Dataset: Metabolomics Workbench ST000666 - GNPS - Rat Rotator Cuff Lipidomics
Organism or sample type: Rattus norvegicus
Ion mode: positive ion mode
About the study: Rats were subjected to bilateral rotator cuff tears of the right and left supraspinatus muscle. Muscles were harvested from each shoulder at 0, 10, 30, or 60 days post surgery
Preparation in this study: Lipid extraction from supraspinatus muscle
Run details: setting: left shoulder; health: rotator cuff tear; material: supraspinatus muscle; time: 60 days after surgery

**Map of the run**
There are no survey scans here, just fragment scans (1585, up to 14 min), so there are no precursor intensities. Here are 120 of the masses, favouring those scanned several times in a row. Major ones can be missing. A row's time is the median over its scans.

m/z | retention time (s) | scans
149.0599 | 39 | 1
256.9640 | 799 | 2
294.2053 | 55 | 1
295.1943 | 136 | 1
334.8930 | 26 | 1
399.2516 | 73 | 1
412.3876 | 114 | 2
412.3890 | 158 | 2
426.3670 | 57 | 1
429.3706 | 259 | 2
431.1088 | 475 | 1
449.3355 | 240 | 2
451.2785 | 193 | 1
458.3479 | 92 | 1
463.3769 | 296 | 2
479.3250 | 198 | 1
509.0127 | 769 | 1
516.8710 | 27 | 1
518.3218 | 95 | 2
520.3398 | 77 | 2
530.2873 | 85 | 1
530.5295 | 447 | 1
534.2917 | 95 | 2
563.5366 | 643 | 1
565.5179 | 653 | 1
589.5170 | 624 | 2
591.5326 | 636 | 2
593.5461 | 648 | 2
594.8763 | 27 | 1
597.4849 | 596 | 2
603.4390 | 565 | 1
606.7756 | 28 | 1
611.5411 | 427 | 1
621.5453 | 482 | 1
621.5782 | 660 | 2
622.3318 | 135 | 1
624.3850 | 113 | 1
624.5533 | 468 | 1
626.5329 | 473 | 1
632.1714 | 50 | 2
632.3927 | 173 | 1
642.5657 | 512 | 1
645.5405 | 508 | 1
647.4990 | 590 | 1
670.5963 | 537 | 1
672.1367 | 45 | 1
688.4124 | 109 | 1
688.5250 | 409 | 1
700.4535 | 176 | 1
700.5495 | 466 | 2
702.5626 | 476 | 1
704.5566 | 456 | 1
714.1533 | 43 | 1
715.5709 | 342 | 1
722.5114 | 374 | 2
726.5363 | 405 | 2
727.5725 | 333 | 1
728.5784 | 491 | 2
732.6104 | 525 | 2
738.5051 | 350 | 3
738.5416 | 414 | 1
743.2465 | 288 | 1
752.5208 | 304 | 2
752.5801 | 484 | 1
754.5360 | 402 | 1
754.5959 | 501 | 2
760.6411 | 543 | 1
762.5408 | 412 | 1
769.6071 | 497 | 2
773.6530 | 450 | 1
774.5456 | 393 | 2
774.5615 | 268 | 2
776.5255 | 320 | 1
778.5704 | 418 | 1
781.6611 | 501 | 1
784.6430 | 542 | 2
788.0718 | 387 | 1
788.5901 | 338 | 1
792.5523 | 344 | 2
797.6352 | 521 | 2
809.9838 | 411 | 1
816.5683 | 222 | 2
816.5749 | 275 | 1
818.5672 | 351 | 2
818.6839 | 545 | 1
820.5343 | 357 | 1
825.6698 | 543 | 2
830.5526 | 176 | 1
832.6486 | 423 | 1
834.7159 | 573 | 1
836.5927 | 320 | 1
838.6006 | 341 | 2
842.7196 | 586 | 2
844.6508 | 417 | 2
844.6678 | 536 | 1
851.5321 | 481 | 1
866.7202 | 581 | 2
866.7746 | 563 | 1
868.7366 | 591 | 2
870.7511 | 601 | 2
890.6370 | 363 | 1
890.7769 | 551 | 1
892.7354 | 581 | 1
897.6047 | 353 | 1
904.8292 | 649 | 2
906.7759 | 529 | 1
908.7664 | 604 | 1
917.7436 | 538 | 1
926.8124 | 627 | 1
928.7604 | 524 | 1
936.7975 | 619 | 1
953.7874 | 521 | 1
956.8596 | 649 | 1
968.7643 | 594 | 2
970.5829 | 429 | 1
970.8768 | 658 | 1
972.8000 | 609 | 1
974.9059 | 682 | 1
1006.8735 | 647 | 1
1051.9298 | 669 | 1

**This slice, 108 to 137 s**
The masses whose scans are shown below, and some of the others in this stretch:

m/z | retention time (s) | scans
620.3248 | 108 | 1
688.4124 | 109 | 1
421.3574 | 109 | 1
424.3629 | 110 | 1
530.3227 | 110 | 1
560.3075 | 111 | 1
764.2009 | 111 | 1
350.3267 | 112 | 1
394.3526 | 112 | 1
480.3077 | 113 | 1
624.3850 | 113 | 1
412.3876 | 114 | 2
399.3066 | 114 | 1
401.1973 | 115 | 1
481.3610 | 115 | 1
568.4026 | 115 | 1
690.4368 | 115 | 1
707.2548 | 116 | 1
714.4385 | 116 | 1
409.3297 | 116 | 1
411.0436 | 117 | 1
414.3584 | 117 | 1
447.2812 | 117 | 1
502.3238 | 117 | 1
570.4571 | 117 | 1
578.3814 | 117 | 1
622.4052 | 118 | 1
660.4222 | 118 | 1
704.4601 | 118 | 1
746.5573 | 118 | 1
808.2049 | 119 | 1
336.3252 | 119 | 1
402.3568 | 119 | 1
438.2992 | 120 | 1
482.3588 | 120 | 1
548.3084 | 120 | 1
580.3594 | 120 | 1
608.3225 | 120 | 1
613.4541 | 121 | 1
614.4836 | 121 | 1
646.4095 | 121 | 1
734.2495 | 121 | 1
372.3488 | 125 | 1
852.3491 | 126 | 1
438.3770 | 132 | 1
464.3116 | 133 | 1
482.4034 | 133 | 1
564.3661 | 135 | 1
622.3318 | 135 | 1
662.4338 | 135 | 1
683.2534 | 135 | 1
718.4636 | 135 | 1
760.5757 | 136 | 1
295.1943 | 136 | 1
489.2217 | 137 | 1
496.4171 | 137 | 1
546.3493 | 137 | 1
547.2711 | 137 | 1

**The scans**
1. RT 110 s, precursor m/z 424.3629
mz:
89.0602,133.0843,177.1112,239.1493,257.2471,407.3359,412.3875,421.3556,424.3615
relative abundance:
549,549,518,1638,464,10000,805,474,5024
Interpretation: [M+NH4]+ of C22H46O6; probably Laureth-5, CCCCCCCCCCCCOCCOCCOCCOCCOCCO or a near isomer. Class: Organooxygen compounds.
Fragment ions: 424.3615: C22H50NO6+ (precursor); 407.3359: C22H47O6+ (loss of NH3); 239.1493: C10H23O6+ (loss of C12H27N)

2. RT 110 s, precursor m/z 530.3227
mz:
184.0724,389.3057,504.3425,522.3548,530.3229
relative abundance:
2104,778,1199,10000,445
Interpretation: Ion formula probably C27H49NO7P+. This scan alone may not settle the call. Much of the strong signal is not assigned to this ion.

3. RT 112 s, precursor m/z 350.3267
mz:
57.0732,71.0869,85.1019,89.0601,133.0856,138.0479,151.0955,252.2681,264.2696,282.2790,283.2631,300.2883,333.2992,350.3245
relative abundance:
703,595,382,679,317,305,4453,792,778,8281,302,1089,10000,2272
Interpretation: The ion is C19H44NO4+.
Fragment ions: 350.3245: C19H44NO4+ (precursor); 333.2992: C19H41O4+ (loss of NH3); 300.2883: C18H38NO2+; 282.2790: C18H36NO+; 264.2696: C18H34N+; 252.2681: C17H34N+; 151.0955: C6H15O4+ (loss of C13H29N)

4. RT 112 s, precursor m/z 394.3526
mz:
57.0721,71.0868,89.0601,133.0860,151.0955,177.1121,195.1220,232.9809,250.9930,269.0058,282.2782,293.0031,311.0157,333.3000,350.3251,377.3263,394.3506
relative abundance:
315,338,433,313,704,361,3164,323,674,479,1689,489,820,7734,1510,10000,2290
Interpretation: Ion C21H48NO5+, likely [M+NH4]+ of C21H44O5; structure open. This scan alone may not settle the call.
Fragment ions: 394.3506: C21H48NO5+ (precursor); 377.3263: C21H45O5+ (loss of NH3); 333.3000: C19H41O4+ (loss of C2H7NO); 282.2782: C18H36NO+; 195.1220: C8H19O5+ (loss of C13H29N); 151.0955: C6H15O4+
Structure candidates for C21H44O5 [M+NH4]+, most likely first: 2-[2-[2-(2-tridecoxyethoxy)ethoxy]ethoxy]ethanol, CCCCCCCCCCCCCOCCOCCOCCOCCO (0.25); 2-[2-[2-[2-(11-methyldodecoxy)ethoxy]ethoxy]ethoxy]ethanol, CC(C)CCCCCCCCCCOCCOCCOCCOCCO (0.06); none of these (0.69)

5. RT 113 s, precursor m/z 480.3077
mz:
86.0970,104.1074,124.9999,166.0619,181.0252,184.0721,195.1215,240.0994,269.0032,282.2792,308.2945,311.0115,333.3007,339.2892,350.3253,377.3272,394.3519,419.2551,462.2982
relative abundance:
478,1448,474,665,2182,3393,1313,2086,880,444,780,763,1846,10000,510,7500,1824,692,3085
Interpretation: The ion is C23H47NO7P+. Class: Glycerophospholipids.
Fragment ions: 462.2982: C23H45NO6P+ (loss of H2O); 419.2551: C21H40O6P+ (loss of C2H7NO); 339.2892: C21H39O3+ (loss of C2H8NO4P); 333.3007: C19H41O4+ (loss of C4H6NO3P); 308.2945: C20H38NO+ (loss of C3H9O6P); 282.2792: C18H36NO+ (loss of C5H11O6P); 240.0994: C8H19NO5P+; 184.0721: C5H15NO4P+; 181.0252: C5H10O5P+; 166.0619: C5H13NO3P+; 124.9999: C2H6O4P+; 104.1074: C5H14NO+; 86.0970: C5H12N+

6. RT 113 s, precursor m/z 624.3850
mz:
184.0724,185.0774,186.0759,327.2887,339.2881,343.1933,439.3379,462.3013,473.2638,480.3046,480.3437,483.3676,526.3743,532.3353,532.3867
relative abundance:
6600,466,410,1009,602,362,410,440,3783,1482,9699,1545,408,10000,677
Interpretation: Ion formula probably C30H59NO10P+. This scan alone may not settle the call.
Fragment ions: 526.3743: C29H52NO7+; 483.3676: C28H51O6+ (loss of C2H8NO4P); 480.3437: C24H51NO6P+ (loss of C6H8O4); 462.3013: C23H45NO6P+ (loss of C7H14O4); 339.2881: C21H39O3+; 327.2887: C20H39O3+; 184.0724: C5H15NO4P+

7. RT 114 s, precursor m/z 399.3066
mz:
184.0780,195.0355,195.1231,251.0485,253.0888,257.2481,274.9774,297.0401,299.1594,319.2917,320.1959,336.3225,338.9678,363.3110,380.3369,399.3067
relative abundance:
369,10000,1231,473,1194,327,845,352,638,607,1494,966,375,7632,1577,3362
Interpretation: Elutes with scan 4, and the two masses fit one molecule, C21H44O5, as [M+NH4]+ there and [M+Na]+ here. That would make the ion C21H44NaO5+.

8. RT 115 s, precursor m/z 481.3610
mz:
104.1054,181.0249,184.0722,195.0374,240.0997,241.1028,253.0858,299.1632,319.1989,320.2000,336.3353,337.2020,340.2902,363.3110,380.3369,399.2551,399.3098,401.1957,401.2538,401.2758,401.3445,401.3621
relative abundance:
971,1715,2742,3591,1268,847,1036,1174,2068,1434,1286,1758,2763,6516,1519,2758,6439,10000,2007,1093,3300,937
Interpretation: Unassigned.

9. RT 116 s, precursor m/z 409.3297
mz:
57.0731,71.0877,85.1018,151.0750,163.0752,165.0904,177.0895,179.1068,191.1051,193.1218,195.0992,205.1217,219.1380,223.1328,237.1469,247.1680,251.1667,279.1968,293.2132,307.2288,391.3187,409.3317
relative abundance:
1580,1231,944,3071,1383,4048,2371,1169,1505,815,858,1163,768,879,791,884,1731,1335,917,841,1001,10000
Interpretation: Losses from the precursor: H2O to 391.3187. Fragments with one fitting formula: 85.1018 C6H13+.

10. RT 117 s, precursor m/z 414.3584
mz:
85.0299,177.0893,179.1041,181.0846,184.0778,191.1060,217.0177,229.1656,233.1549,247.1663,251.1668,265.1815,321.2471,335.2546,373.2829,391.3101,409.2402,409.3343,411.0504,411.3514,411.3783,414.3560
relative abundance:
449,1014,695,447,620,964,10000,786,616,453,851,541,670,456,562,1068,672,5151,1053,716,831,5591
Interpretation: Ion formula probably C24H48NO4+. This scan alone may not settle the call.

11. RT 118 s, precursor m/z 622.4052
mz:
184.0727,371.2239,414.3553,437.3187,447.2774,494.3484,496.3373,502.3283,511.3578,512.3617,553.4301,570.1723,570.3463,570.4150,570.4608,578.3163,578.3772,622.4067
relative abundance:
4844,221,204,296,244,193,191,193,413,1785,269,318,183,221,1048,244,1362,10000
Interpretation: A weak lead: PC 23:1;O, C31H60NO9P, [M+H]+.
Fragment ions: 622.4067: C31H61NO9P+ (precursor); 511.3578: C29H52O5P+; 414.3553: C24H48NO4+; 184.0727: C5H15NO4P+

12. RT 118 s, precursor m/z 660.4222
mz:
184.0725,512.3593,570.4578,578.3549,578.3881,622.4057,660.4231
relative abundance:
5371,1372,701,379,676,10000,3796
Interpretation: Likely the lipid PS 28:1 (C34H64NO10P, [M+H-H2O]+).
Fragment ions: 660.4231: C34H63NO9P+ (precursor); 622.4057: C31H61NO9P+ (loss of C3H2); 184.0725: C5H15NO4P+

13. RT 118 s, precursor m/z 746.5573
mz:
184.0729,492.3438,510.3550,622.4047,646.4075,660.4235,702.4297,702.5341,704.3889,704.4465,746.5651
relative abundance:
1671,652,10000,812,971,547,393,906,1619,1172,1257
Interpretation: Ranked ion formulas (unconfirmed): C44H76NO8+, score 0.12.

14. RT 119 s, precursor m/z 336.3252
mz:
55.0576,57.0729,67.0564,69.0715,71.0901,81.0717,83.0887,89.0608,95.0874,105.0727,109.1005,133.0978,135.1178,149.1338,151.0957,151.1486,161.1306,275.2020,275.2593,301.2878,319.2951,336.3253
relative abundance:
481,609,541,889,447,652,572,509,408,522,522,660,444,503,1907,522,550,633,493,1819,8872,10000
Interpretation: Ion formula probably C22H42NO+.

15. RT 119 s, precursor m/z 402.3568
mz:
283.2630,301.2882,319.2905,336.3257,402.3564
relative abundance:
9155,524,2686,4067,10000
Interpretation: Ion formula probably C23H48NO4+.
Fragment ions: 402.3564: C23H48NO4+ (precursor); 336.3257: C22H42NO+; 301.2882: C22H37+; 283.2630: C18H35O2+ (loss of C5H13NO2)

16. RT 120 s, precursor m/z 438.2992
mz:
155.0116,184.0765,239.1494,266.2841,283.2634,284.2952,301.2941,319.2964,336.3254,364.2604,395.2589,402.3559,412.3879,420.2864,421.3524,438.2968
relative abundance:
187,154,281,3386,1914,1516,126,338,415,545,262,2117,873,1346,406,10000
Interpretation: Likely the lipid LPE O-16:1 (C21H44NO6P, [M+H]+).
Fragment ions: 438.2968: C21H45NO6P+ (precursor); 420.2864: C21H43NO5P+ (loss of H2O); 364.2604: C18H39NO4P+ (loss of C3H6O2); 284.2952: C18H38NO+ (loss of C3H7O5P); 283.2634: C18H35O2+ (loss of C3H10NO4P); 266.2841: C18H36N+ (loss of C3H9O6P); 155.0116: C3H8O5P+

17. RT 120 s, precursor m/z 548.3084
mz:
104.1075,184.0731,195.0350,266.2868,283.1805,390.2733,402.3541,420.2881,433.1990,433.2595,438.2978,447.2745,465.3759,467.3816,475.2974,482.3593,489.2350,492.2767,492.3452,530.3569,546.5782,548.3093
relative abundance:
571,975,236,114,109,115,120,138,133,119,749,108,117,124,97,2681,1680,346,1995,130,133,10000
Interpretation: Losses from the precursor: C3H9N to 489.2350. Fragments with one fitting formula: 104.1075 C5H14NO+.

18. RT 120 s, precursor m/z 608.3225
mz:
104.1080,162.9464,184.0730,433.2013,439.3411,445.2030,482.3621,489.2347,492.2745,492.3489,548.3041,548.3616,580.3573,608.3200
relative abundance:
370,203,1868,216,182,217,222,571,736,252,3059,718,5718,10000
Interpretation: Losses from the precursor: C2H4O2 to 548.3041. Fragments with one fitting formula: 104.1080 C5H14NO+.

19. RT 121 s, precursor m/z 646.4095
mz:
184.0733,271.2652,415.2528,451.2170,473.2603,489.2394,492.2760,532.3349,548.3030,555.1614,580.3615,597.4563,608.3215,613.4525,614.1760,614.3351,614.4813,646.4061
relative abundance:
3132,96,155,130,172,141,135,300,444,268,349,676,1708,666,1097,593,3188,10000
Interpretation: Ion formula probably C33H61NO9P+. This scan alone may not settle the call.

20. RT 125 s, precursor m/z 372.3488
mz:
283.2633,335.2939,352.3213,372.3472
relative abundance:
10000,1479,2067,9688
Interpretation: Ranked ion formulas (unconfirmed): C22H46NO3+, score 0.18.

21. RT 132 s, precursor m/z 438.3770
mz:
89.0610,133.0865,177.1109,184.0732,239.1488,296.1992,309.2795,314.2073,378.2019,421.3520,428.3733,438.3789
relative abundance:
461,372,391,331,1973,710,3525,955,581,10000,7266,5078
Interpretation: Ion C23H52NO6+, likely [M+NH4]+ of C23H48O6; structure open. Class: Organooxygen compounds. This scan alone may not settle the call.
Fragment ions: 438.3789: C23H52NO6+ (precursor); 421.3520: C23H49O6+ (loss of NH3); 309.2795: C20H37O2+; 239.1488: C10H23O6+ (loss of C13H29N)

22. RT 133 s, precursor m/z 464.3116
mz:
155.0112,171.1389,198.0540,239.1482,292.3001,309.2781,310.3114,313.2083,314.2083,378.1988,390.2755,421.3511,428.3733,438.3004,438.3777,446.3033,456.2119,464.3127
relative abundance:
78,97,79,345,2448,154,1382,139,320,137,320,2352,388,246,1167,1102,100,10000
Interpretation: A weak lead: LPE O-18:2, C23H46NO6P, [M+H]+.
Fragment ions: 464.3127: C23H47NO6P+ (precursor); 446.3033: C23H45NO5P+ (loss of H2O); 438.3004: C21H45NO6P+ (loss of C2H2); 390.2755: C20H41NO4P+ (loss of C3H6O2); 314.2083: C13H33NO5P+ (loss of C10H14O); 310.3114: C20H40NO+ (loss of C3H7O5P); 309.2781: C20H37O2+ (loss of C3H10NO4P); 292.3001: C20H38N+ (loss of C3H9O6P)

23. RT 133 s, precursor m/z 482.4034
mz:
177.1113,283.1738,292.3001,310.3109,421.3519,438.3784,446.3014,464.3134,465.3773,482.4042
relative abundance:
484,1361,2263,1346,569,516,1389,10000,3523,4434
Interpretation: Ion formula probably C25H56NO7+. Much of the strong signal is not assigned to this ion.

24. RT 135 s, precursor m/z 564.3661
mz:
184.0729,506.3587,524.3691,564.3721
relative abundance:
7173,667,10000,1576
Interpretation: A weak lead: PC 20:1, C28H54NO8P, [M+H]+.
Fragment ions: 564.3721: C28H55NO8P+ (precursor); 506.3587: C26H53NO6P+ (loss of C2H2O2); 184.0729: C5H15NO4P+

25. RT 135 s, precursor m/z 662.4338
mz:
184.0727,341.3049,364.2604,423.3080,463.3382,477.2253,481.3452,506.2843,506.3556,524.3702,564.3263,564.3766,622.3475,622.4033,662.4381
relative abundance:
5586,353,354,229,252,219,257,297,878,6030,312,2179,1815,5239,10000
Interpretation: A weak lead: PS 28:0, C34H66NO10P, [M+H-H2O]+. This scan alone may not settle the call.
Fragment ions: 662.4381: C34H65NO9P+ (precursor); 564.3263: C27H51NO9P+ (loss of C7H14); 506.2843: C24H45NO8P+ (loss of C10H20O); 481.3452: C28H50O4P+ (loss of C6H15NO5); 364.2604: C18H39NO4P+; 341.3049: C21H41O3+; 184.0727: C5H15NO4P+

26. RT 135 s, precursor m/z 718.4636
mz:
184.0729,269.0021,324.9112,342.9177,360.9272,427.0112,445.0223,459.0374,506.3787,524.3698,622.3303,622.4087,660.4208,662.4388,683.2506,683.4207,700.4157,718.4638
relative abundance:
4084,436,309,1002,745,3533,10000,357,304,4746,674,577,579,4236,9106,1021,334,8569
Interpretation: Ion formula probably C37H69NO10P+.

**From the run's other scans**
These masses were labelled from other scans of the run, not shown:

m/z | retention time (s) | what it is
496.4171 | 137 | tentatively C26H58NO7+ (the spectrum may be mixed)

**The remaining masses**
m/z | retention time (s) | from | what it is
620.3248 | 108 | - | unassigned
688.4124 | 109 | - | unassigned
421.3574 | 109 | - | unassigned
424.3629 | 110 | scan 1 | likely Laureth-5 or an isomer, C22H46O6 [M+NH4]+, usually a lab contaminant
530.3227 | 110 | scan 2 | tentatively C27H49NO7P+ (the spectrum may be mixed)
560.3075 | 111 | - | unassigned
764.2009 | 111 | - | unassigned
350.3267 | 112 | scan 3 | C19H44NO4+
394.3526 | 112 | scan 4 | probably C21H44O5 [M+NH4]+
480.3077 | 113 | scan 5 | C23H47NO7P+
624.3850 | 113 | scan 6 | tentatively C30H59NO10P+
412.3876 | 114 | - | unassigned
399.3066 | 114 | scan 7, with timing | probably [M+Na]+ of the molecule that gives 394.3526 (C21H44O5)
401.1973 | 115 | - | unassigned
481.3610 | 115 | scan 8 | unassigned
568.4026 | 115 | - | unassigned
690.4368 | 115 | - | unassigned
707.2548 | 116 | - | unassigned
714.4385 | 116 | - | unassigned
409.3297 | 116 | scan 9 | unassigned
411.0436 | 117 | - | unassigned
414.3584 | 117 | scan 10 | tentatively C24H48NO4+
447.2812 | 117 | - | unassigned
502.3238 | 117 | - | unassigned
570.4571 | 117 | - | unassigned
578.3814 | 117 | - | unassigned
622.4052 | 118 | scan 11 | tentatively PC 23:1;O, C31H60NO9P [M+H]+
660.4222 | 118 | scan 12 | likely PS 28:1, C34H64NO10P [M+H-H2O]+
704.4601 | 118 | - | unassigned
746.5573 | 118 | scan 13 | unassigned
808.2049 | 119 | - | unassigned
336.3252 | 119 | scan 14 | tentatively C22H42NO+
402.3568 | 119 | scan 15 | tentatively C23H48NO4+
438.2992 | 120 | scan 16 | likely LPE O-16:1, C21H44NO6P [M+H]+
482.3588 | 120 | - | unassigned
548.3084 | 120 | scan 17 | unassigned
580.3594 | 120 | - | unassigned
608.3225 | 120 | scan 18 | unassigned
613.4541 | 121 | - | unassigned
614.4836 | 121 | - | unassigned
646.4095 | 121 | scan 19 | tentatively C33H61NO9P+
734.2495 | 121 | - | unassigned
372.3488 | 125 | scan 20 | unassigned
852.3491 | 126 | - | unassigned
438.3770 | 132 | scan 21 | probably C23H48O6 [M+NH4]+
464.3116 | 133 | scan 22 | tentatively LPE O-18:2, C23H46NO6P [M+H]+
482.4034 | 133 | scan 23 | tentatively C25H56NO7+ (the spectrum may be mixed)
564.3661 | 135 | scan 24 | tentatively PC 20:1, C28H54NO8P [M+H]+
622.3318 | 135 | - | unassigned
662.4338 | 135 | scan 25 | tentatively PS 28:0, C34H66NO10P [M+H-H2O]+
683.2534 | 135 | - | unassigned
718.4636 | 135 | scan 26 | tentatively C37H69NO10P+
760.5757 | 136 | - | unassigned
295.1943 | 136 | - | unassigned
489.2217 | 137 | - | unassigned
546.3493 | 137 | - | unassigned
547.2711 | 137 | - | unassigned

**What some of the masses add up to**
- At 112 s, 2 masses probably come from one molecule, C21H44O5: 394.3526 [M+NH4]+ and 399.3066 [M+Na]+.